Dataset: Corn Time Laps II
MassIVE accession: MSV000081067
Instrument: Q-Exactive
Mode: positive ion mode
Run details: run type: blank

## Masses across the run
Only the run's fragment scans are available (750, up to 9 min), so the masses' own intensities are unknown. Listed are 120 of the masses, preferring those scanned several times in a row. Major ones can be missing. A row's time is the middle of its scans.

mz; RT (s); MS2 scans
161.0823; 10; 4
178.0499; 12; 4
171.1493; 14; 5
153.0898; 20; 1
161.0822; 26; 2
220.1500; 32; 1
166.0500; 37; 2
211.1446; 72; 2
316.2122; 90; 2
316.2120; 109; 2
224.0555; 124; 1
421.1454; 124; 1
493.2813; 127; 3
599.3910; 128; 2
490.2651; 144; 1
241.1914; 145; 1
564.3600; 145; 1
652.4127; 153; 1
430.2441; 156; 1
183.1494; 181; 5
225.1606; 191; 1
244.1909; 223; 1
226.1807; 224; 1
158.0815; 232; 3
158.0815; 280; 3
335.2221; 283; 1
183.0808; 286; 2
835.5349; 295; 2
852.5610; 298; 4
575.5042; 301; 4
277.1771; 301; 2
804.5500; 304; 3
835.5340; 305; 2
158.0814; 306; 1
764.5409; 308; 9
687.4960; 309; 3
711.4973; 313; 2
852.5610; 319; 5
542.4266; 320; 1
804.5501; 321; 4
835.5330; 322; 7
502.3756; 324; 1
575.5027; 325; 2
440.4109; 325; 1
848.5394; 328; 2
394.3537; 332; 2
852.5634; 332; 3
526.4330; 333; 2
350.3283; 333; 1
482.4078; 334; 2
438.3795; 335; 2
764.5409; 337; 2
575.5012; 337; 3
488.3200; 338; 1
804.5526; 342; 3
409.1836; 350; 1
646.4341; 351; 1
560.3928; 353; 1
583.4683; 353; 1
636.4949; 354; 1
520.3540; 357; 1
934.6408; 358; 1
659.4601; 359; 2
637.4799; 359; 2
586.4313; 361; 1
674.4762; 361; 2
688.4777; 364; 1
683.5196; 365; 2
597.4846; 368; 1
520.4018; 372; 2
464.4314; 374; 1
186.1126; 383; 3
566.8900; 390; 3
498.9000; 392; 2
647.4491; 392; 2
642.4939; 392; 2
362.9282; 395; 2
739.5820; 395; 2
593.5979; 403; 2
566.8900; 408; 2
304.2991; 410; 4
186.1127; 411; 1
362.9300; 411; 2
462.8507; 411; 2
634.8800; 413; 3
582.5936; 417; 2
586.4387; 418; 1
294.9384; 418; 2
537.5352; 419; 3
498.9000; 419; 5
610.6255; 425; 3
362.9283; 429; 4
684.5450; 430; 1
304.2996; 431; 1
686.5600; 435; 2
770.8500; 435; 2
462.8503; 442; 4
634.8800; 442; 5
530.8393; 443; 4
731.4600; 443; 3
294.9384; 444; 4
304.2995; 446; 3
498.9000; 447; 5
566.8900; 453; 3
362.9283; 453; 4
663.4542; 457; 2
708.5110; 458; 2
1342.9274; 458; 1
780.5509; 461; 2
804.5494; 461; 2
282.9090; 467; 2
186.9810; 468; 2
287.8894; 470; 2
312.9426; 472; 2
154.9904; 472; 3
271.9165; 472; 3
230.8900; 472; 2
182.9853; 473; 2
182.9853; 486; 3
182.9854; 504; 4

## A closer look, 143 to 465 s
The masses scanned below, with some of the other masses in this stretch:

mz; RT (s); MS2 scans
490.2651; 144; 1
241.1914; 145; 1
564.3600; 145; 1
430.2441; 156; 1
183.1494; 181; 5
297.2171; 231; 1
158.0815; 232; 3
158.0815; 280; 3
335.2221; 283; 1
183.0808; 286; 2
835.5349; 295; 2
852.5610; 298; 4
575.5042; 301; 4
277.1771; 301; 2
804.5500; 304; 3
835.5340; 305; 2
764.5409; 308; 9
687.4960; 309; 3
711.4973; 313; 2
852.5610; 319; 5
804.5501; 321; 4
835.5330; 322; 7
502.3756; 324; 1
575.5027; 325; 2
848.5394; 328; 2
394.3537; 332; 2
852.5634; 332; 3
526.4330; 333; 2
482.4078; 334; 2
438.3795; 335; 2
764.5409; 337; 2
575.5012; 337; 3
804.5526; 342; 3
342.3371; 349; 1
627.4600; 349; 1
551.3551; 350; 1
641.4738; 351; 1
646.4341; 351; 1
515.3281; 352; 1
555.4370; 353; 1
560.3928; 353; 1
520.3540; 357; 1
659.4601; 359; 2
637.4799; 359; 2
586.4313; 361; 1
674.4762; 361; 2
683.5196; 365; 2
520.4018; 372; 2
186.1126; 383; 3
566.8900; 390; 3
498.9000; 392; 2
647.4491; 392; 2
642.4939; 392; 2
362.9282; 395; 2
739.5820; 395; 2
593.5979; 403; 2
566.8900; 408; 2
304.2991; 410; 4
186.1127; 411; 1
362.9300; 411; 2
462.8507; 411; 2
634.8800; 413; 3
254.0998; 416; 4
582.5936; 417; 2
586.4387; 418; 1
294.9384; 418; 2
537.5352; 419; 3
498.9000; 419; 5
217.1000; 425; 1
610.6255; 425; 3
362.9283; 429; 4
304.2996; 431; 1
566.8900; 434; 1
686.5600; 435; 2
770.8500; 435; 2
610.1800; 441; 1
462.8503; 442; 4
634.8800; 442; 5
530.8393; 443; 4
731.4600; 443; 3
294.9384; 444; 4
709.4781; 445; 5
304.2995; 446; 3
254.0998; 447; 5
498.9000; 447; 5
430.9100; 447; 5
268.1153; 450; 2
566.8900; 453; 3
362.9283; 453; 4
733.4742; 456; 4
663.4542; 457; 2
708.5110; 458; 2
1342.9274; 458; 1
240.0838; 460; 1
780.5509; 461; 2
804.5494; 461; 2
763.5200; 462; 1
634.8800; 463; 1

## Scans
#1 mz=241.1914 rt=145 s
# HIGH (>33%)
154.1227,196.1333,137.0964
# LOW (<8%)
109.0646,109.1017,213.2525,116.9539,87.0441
Composition C13H25N2O2+; not identified further.
Peak assignments:
109.0646 C7H9O+ (C6H16N2O lost)
109.1017 C8H13+ (C5H12N2O2 lost)
137.0964 C9H13O+ (C4H12N2O lost)
154.1227 C9H16NO+ (C4H9NO lost)
196.1333 C11H18NO2+ (C2H7N lost)

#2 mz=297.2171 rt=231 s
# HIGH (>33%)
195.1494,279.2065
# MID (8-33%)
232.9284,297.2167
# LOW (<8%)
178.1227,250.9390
C16H29N2O3+; most likely C16H28N2O3 as [M+H]+. No structure assigned.
Peak assignments:
178.1227 C11H16NO+ (C5H13NO2 lost)
195.1494 C11H19N2O+ (C5H10O2 lost)
279.2065 C16H27N2O2+ (H2O lost)
297.2167 C16H29N2O3+ (precursor)

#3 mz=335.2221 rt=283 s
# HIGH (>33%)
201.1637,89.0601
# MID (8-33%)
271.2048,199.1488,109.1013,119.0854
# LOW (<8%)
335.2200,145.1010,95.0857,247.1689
C20H31O4+; most likely C20H30O4 as [M+H]+. No structure assigned.
Peak assignments:
95.0857 C7H11+
109.1013 C8H13+
119.0854 C9H11+
145.1010 C11H13+ (C9H18O4 lost)
199.1488 C15H19+ (C5H12O4 lost)
201.1637 C15H21+ (C5H10O4 lost)
247.1689 C16H23O2+ (C4H8O2 lost)
271.2048 C19H27O+ (CH2O2 + H2O lost)
335.2200 C20H31O4+ (precursor)
Structure candidates for C20H30O4 [M+H]+, most likely first:
CC(C)C1(O)C=C2C(=O)CC3C(C)(C(=O)O)CCCC3(C)C2CC1 8%
CC1(C(=O)O)CCCC2(C)C3CC4OC(C)(C)C4(O)C=C3CCC12 4%
not listed 88%

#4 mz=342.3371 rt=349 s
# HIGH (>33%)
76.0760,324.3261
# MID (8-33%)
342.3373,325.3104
[M+H]+ of C21H43NO2; a weak lead is N-(2-hydroxypropyl)octadecanamide, CCCCCCCCCCCCCCCCCC(=O)NCC(C)O or something close to it. Likely class: Fatty Acyls.
Peak assignments:
76.0760 C3H10NO+
324.3261 C21H42NO+ (H2O lost)
325.3104 C21H41O2+ (NH3 lost)
342.3373 C21H44NO2+ (precursor)

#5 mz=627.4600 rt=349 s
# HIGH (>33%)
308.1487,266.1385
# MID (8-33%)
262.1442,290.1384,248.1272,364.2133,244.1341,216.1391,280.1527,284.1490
Best ion formula, uncertain: C37H64NaO6+. Another ion of the same compound would help confirm this. Some main peaks are unassigned, so the spectrum may be mixed.

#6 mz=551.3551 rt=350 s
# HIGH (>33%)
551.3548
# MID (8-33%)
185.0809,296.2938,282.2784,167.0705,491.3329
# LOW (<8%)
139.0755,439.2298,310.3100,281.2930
C29H52NaO8+; most likely C29H52O8 as [M+Na]+. No structure assigned. A better scan would help confirm this.
Peak assignments:
139.0755 C8H11O2+
167.0705 C9H11O3+
185.0809 C9H13O4+
439.2298 C21H36NaO8+ (C8H16 lost)
491.3329 C27H48NaO6+ (C2H4O2 lost)
551.3548 C29H52NaO8+ (precursor)

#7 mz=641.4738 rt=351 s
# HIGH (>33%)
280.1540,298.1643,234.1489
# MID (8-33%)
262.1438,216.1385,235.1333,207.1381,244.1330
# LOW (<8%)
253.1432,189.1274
Best ion formula, uncertain: C35H65N2O8+.
Peak assignments:
189.1274 C13H17O+
207.1381 C13H19O2+
216.1385 C14H18NO+
234.1489 C14H20NO2+
235.1333 C14H19O3+
244.1330 C15H18NO2+
253.1432 C14H21O4+
262.1438 C15H20NO3+
280.1540 C15H22NO4+
298.1643 C15H24NO5+

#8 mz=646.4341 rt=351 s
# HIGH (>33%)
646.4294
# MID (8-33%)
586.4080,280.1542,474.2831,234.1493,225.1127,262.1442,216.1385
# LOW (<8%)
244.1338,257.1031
Best ion formula, uncertain: C35H61NNaO8+. A better scan would help confirm this.
Peak assignments:
216.1385 C14H18NO+
225.1127 C12H17O4+
234.1493 C14H20NO2+
244.1338 C15H18NO2+
257.1031 C12H17O6+
262.1442 C15H20NO3+
280.1542 C15H22NO4+
474.2831 C25H41NNaO6+ (C10H20O2 lost)
586.4080 C33H57NNaO6+ (C2H4O2 lost)
646.4294 C35H61NNaO8+ (precursor)

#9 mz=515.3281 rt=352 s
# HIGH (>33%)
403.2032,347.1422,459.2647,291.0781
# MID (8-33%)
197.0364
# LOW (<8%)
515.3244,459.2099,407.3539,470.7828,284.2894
C31H48O4P+; most likely C31H47O4P as [M+H]+. No structure assigned.
Peak assignments:
197.0364 C9H10O3P+
291.0781 C15H16O4P+
347.1422 C19H24O4P+ (C12H24 lost)
403.2032 C23H32O4P+ (C8H16 lost)
459.2647 C27H40O4P+ (C4H8 lost)
515.3244 C31H48O4P+ (precursor)

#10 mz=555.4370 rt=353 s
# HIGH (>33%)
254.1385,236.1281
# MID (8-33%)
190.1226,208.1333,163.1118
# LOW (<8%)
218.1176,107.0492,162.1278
Best ion formula, uncertain: C31H59N2O6+.
Peak assignments:
107.0492 C7H7O+
163.1118 C11H15O+
190.1226 C12H16NO+
208.1333 C12H18NO2+
218.1176 C13H16NO2+
236.1281 C13H18NO3+
254.1385 C13H20NO4+

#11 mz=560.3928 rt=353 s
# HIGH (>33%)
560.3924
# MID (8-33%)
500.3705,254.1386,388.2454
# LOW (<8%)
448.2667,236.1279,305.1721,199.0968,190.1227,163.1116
Losses from the precursor: C2H4O2 to 500.3705. Formula: undetermined. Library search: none.

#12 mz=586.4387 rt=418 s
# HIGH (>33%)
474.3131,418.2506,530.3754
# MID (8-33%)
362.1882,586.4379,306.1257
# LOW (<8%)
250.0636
C36H61NO3P+; most likely C36H60NO3P as [M+H]+. No structure assigned. Likely class: Benzene and substituted derivatives.
Peak assignments:
306.1257 C16H21NO3P+
362.1882 C20H29NO3P+
418.2506 C24H37NO3P+ (C12H24 lost)
474.3131 C28H45NO3P+ (C8H16 lost)
530.3754 C32H53NO3P+ (C4H8 lost)
586.4379 C36H61NO3P+ (precursor)
Structure candidates for C36H60NO3P [M+H]+, most likely first:
CCCCN(CCCC)P(=O)(Oc1ccc(C(C)(C)C)cc1C(C)(C)C)Oc1ccc(C(C)(C)C)cc1C(C)(C)C (in silico) 11%
CC(C)(C)c1cc(C(C)(C)C)c(OP(N)(=O)Oc2c(C(C)(C)C)cc(C(C)(C)C)cc2C(C)(C)C)c(C(C)(C)C)c1 (in silico) 3%
not listed 86%

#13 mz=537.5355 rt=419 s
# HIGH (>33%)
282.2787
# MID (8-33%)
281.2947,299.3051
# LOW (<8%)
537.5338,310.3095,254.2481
[M+H]+ of C34H68N2O2; a weak lead is N-[2-(hexadecanoylamino)ethyl]hexadecanamide, CCCCCCCCCCCCCCCC(=O)NCCNC(=O)CCCCCCCCCCCCCCC or something close to it. Likely class: Fatty Acyls.
Peak assignments:
281.2947 C18H37N2+
282.2787 C18H36NO+
299.3051 C18H39N2O+
537.5338 C34H69N2O2+ (precursor)

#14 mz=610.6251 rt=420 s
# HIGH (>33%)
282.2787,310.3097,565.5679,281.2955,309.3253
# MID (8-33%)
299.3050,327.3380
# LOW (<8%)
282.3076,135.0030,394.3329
Best ion formula, uncertain: C38H80N3O2+. Another ion of the same compound would help confirm this.
Peak assignments:
281.2955 C18H37N2+
282.2787 C18H36NO+
299.3050 C18H39N2O+
309.3253 C20H41N2+
310.3097 C20H40NO+
327.3380 C20H43N2O+
565.5679 C36H73N2O2+ (C2H7N lost)

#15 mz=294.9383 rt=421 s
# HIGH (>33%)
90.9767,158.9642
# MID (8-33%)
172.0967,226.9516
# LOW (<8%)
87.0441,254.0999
Likely salt cluster ion.

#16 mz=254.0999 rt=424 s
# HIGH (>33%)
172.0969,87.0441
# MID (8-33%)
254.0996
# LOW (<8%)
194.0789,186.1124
[M+Na]+ of C10H17NO5; best candidate, uncertain: 2-[acetyl(2-acetyloxyethyl)amino]ethyl acetate, CC(=O)OCCN(CCOC(C)=O)C(C)=O. Likely class: Carboxylic acids and derivatives.
Peak assignments:
87.0441 C4H7O2+ (C6H10NNaO3 lost)
172.0969 C8H14NO3+ (C2H3NaO2 lost)
194.0789 C8H13NNaO3+ (C2H4O2 lost)
254.0996 C10H17NNaO5+ (precursor)
Structure candidates for C10H17NO5 [M+Na]+, most likely first:
2-[acetyl(2-acetyloxyethyl)amino]ethyl acetate, CC(=O)OCCN(CCOC(C)=O)C(C)=O 65%
not listed 35%

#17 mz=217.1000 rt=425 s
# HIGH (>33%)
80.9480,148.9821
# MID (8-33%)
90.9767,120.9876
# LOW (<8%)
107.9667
Likely inorganic or metal-containing ion.

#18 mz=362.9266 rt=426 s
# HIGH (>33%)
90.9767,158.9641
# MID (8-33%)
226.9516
Likely salt cluster ion.

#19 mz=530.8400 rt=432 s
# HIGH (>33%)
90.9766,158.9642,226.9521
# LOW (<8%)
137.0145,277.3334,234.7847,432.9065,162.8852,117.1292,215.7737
Likely salt cluster ion: C5H9O12Cl2Na7K+.

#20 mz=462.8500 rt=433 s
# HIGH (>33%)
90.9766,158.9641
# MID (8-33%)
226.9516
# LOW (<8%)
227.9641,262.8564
Likely salt cluster ion: C4H8O10Cl2Na6K+.

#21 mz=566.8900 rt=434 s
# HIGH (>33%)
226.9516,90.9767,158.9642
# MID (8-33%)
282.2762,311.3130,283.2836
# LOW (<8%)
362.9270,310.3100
Likely salt cluster ion.

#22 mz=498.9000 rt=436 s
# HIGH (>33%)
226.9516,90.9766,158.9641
Likely salt cluster ion.

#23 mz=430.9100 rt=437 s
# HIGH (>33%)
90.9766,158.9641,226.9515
Likely salt cluster ion.

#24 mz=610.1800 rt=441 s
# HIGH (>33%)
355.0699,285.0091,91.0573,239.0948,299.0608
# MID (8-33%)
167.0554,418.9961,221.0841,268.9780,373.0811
Likely siloxane background ion.

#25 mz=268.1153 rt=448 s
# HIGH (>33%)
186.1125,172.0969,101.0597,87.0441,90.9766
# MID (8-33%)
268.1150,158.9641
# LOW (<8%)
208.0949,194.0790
C11H19NNaO5+; most likely C11H19NO5 as [M+Na]+. No structure assigned. Likely class: Carboxylic acids and derivatives. Another ion of the same compound would help confirm this.
Peak assignments:
87.0441 C4H7O2+ (C7H12NNaO3 lost)
101.0597 C5H9O2+ (C6H10NNaO3 lost)
172.0969 C8H14NO3+ (C3H5NaO2 lost)
186.1125 C9H16NO3+ (C2H3NaO2 lost)
208.0949 C9H15NNaO3+ (C2H4O2 lost)
268.1150 C11H19NNaO5+ (precursor)

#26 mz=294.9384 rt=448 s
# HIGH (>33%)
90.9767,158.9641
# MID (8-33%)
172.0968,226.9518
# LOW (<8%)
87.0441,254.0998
Likely salt cluster ion.

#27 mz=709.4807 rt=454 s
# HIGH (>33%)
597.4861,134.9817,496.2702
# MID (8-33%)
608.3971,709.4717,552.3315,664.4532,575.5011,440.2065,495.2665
Composition C38H71NaO8P+; not identified further.

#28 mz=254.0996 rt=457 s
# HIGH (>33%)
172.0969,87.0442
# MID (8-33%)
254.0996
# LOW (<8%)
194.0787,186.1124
[M+Na]+ of C10H17NO5; best candidate, uncertain: 2-[acetyl(2-acetyloxyethyl)amino]ethyl acetate, CC(=O)OCCN(CCOC(C)=O)C(C)=O. Likely class: Carboxylic acids and derivatives.
Peak assignments:
87.0442 C4H7O2+ (C6H10NNaO3 lost)
172.0969 C8H14NO3+ (C2H3NaO2 lost)
194.0787 C8H13NNaO3+ (C2H4O2 lost)
254.0996 C10H17NNaO5+ (precursor)
Structure candidates for C10H17NO5 [M+Na]+, most likely first:
2-[acetyl(2-acetyloxyethyl)amino]ethyl acetate, CC(=O)OCCN(CCOC(C)=O)C(C)=O 65%
not listed 35%

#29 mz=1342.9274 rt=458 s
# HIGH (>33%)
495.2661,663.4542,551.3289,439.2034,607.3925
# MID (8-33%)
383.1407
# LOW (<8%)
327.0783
Best ion formula, uncertain: C84H130NO8P2+. Another ion of the same compound would help confirm this. Some main peaks are unassigned, so the spectrum may be mixed.

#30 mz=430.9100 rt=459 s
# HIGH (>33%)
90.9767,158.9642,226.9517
Likely salt cluster ion.

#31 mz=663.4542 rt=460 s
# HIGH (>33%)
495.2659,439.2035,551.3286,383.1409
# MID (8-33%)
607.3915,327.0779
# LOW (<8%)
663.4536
[M+H]+ of Tris(2,4-di-tert-butylphenyl)phosphate (C42H63O4P); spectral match. CC(C)(C)c1ccc(OP(=O)(Oc2ccc(C(C)(C)C)cc2C(C)(C)C)Oc2ccc(C(C)(C)C)cc2C(C)(C)C)c(C(C)(C)C)c1. Belongs to Organic phosphoric acids and derivatives.
Peak assignments:
383.1409 C22H24O4P+
439.2035 C26H32O4P+
495.2659 C30H40O4P+ (C12H24 lost)
551.3286 C34H48O4P+ (C8H16 lost)
607.3915 C38H56O4P+ (C4H8 lost)
663.4536 C42H64O4P+ (precursor)

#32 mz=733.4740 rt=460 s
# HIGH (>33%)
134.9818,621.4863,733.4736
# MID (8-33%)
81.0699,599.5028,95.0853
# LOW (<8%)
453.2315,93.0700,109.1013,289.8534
[M+Na]+ of C40H71O8P; a weak lead is CCCCCC=CCC=CCCCCCCCC(=O)OCC(COP(=O)(O)OC)OC(=O)CCCCCCCC=CCC=CCCCCC or something close to it.
Peak assignments:
81.0699 C6H9+
93.0700 C7H9+
95.0853 C7H11+
109.1013 C8H13+
134.9818 CH5NaO4P+
733.4736 C40H71NaO8P+ (precursor)

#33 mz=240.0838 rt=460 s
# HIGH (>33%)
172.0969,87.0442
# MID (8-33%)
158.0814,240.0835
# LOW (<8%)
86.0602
Best ion formula, uncertain: C9H15NNaO5+. Another ion of the same compound would help confirm this.
Peak assignments:
86.0602 C4H8NO+ (C5H7NaO4 lost)
87.0442 C4H7O2+ (C5H8NNaO3 lost)
158.0814 C7H12NO3+ (C2H3NaO2 lost)
172.0969 C8H14NO3+ (CHNaO2 lost)
240.0835 C9H15NNaO5+ (precursor)

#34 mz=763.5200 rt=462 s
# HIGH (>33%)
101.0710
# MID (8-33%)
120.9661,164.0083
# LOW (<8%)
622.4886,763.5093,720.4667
Best ion formula, uncertain: C42H77NaO8P+. Another ion of the same compound would help confirm this. Some main peaks are unassigned, so the spectrum may be mixed.

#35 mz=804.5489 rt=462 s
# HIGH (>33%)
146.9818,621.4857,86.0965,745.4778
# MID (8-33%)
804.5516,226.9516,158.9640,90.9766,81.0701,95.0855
Tentatively the lipid PC 36:4 (C44H80NO8P, [M+Na]+).
Peak assignments:
81.0701 C6H9+
86.0965 C5H12N+
95.0855 C7H11+
146.9818 C2H5NaO4P+
745.4778 C41H71NaO8P+ (C3H9N lost)
804.5516 C44H80NNaO8P+ (precursor)

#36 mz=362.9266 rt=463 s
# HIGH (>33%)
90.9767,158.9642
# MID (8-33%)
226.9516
Likely salt cluster ion.

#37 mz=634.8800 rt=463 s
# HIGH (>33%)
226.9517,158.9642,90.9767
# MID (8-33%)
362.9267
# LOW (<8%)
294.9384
Likely salt cluster ion.

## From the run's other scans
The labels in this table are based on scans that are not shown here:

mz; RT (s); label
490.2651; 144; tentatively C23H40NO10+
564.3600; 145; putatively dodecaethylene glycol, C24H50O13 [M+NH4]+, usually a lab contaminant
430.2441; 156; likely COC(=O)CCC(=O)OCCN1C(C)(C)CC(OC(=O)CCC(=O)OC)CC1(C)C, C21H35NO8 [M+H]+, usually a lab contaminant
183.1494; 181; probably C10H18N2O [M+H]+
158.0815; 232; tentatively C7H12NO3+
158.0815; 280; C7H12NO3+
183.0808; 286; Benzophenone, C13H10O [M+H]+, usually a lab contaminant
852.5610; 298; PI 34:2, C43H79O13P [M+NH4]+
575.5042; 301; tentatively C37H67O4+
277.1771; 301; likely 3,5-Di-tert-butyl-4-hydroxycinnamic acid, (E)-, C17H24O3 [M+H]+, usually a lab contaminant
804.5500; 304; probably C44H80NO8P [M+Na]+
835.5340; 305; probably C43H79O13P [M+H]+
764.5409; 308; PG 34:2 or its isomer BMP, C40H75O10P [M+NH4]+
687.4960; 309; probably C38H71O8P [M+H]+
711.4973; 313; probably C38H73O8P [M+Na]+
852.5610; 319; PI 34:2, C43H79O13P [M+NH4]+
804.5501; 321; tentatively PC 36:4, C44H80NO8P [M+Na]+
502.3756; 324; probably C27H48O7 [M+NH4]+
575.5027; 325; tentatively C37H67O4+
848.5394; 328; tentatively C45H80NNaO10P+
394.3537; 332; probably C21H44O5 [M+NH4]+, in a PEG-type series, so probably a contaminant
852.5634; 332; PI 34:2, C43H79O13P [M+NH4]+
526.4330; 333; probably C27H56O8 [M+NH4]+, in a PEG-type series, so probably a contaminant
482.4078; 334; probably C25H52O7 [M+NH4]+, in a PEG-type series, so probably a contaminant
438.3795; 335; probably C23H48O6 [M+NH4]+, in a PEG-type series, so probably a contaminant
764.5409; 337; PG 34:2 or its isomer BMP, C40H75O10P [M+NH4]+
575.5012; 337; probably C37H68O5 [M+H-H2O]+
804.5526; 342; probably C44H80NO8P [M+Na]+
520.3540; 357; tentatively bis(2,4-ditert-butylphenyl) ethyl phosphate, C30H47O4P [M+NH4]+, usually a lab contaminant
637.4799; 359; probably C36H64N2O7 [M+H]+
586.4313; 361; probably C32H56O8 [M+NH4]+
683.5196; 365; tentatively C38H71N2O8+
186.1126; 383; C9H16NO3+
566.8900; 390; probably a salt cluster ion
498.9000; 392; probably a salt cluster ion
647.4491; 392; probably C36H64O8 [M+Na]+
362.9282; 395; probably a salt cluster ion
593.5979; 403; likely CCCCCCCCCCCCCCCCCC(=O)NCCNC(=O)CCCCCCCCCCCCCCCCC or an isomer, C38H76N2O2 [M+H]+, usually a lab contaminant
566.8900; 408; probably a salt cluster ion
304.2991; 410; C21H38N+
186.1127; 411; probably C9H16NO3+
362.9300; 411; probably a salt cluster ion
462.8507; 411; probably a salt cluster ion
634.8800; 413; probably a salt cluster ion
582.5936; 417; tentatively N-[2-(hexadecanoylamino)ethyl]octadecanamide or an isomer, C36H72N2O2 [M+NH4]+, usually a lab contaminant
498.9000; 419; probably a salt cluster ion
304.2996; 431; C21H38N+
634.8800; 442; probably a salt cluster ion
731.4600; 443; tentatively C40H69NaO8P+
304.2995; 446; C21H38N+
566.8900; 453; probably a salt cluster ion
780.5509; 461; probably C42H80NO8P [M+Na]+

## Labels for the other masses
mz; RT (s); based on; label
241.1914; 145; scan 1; C13H25N2O2+
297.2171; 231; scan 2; probably C16H28N2O3 [M+H]+
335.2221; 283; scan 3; probably C20H30O4 [M+H]+
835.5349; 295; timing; probably [M+H]+ of the molecule that gives 852.5610 (PI 34:2)
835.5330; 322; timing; probably [M+H]+ of the molecule that gives 852.5610 (PI 34:2)
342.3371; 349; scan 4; tentatively N-(2-hydroxypropyl)octadecanamide or an isomer, C21H43NO2 [M+H]+
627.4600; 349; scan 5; tentatively C37H64NaO6+ (the spectrum may be mixed)
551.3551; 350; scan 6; probably C29H52O8 [M+Na]+
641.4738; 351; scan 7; tentatively C35H65N2O8+
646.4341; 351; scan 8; tentatively C35H61NNaO8+
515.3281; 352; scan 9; probably C31H47O4P [M+H]+
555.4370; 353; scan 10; tentatively C31H59N2O6+
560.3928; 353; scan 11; unknown
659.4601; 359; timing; probably [M+Na]+ of the molecule that gives 637.4799 (C36H64N2O7)
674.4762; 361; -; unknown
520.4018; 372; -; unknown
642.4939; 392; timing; probably [M+NH4]+ of the molecule that gives 647.4491 (C36H64O8)
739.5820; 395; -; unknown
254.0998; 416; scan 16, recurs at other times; tentatively 2-[acetyl(2-acetyloxyethyl)amino]ethyl acetate, C10H17NO5 [M+Na]+, usually a lab contaminant (perhaps background, or a peak's tail)
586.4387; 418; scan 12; probably C36H60NO3P [M+H]+
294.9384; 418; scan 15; probably a salt cluster ion
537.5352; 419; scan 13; tentatively N-[2-(hexadecanoylamino)ethyl]hexadecanamide or an isomer, C34H68N2O2 [M+H]+, usually a lab contaminant
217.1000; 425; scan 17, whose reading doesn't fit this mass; unknown
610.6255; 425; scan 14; tentatively C38H80N3O2+
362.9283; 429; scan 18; probably a salt cluster ion
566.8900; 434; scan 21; probably a salt cluster ion
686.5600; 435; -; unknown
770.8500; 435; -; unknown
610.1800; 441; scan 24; probably a siloxane background ion
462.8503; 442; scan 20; probably a salt cluster ion
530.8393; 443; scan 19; probably a salt cluster ion
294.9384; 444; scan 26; probably a salt cluster ion
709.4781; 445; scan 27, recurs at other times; probably C38H71NaO8P+ (perhaps background, or a peak's tail)
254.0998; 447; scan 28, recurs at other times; tentatively 2-[acetyl(2-acetyloxyethyl)amino]ethyl acetate, C10H17NO5 [M+Na]+, usually a lab contaminant (perhaps background, or a peak's tail)
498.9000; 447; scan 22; probably a salt cluster ion
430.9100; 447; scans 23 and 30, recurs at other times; probably a salt cluster ion (perhaps background, or a peak's tail)
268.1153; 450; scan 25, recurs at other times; probably C11H19NO5 [M+Na]+ (perhaps background, or a peak's tail)
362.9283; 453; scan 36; probably a salt cluster ion
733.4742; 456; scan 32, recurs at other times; tentatively CCCCCC=CCC=CCCCCCCCC(=O)OCC(COP(=O)(O)OC)OC(=O)CCCCCCCC=CCC=CCCCCC or an isomer, C40H71O8P [M+Na]+ (perhaps background, or a peak's tail)
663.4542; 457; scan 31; putatively Tris(2,4-di-tert-butylphenyl)phosphate, C42H63O4P [M+H]+, usually a lab contaminant
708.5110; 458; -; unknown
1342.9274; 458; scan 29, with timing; probably [2M+NH4]+ of the molecule that gives 663.4542 (putatively Tris(2,4-di-tert-butylphenyl)phosphate), usually a lab contaminant
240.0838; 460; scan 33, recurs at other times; tentatively C9H15NNaO5+ (perhaps background, or a peak's tail)
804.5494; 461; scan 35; tentatively PC 36:4, C44H80NO8P [M+Na]+
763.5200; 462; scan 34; tentatively C42H77NaO8P+ (the spectrum may be mixed)
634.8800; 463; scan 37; probably a salt cluster ion

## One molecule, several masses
- At 298 s, 2 masses probably come from one molecule, PI 34:2 (C43H79O13P): 852.5610 [M+NH4]+ and 835.5349 [M+H]+.
- At 319 s, 2 masses probably come from one molecule, PI 34:2 (C43H79O13P): 852.5610 [M+NH4]+ and 835.5330 [M+H]+.
- At 359 s, 2 masses probably come from one molecule, C36H64N2O7: 637.4799 [M+H]+ and 659.4601 [M+Na]+.
- At 392 s, 2 masses probably come from one molecule, C36H64O8: 647.4491 [M+Na]+ and 642.4939 [M+NH4]+.
- At 457 s, 2 masses probably come from one molecule, putatively Tris(2,4-di-tert-butylphenyl)phosphate (C42H63O4P), usually a lab contaminant: 663.4542 [M+H]+ and 1342.9274 [2M+NH4]+.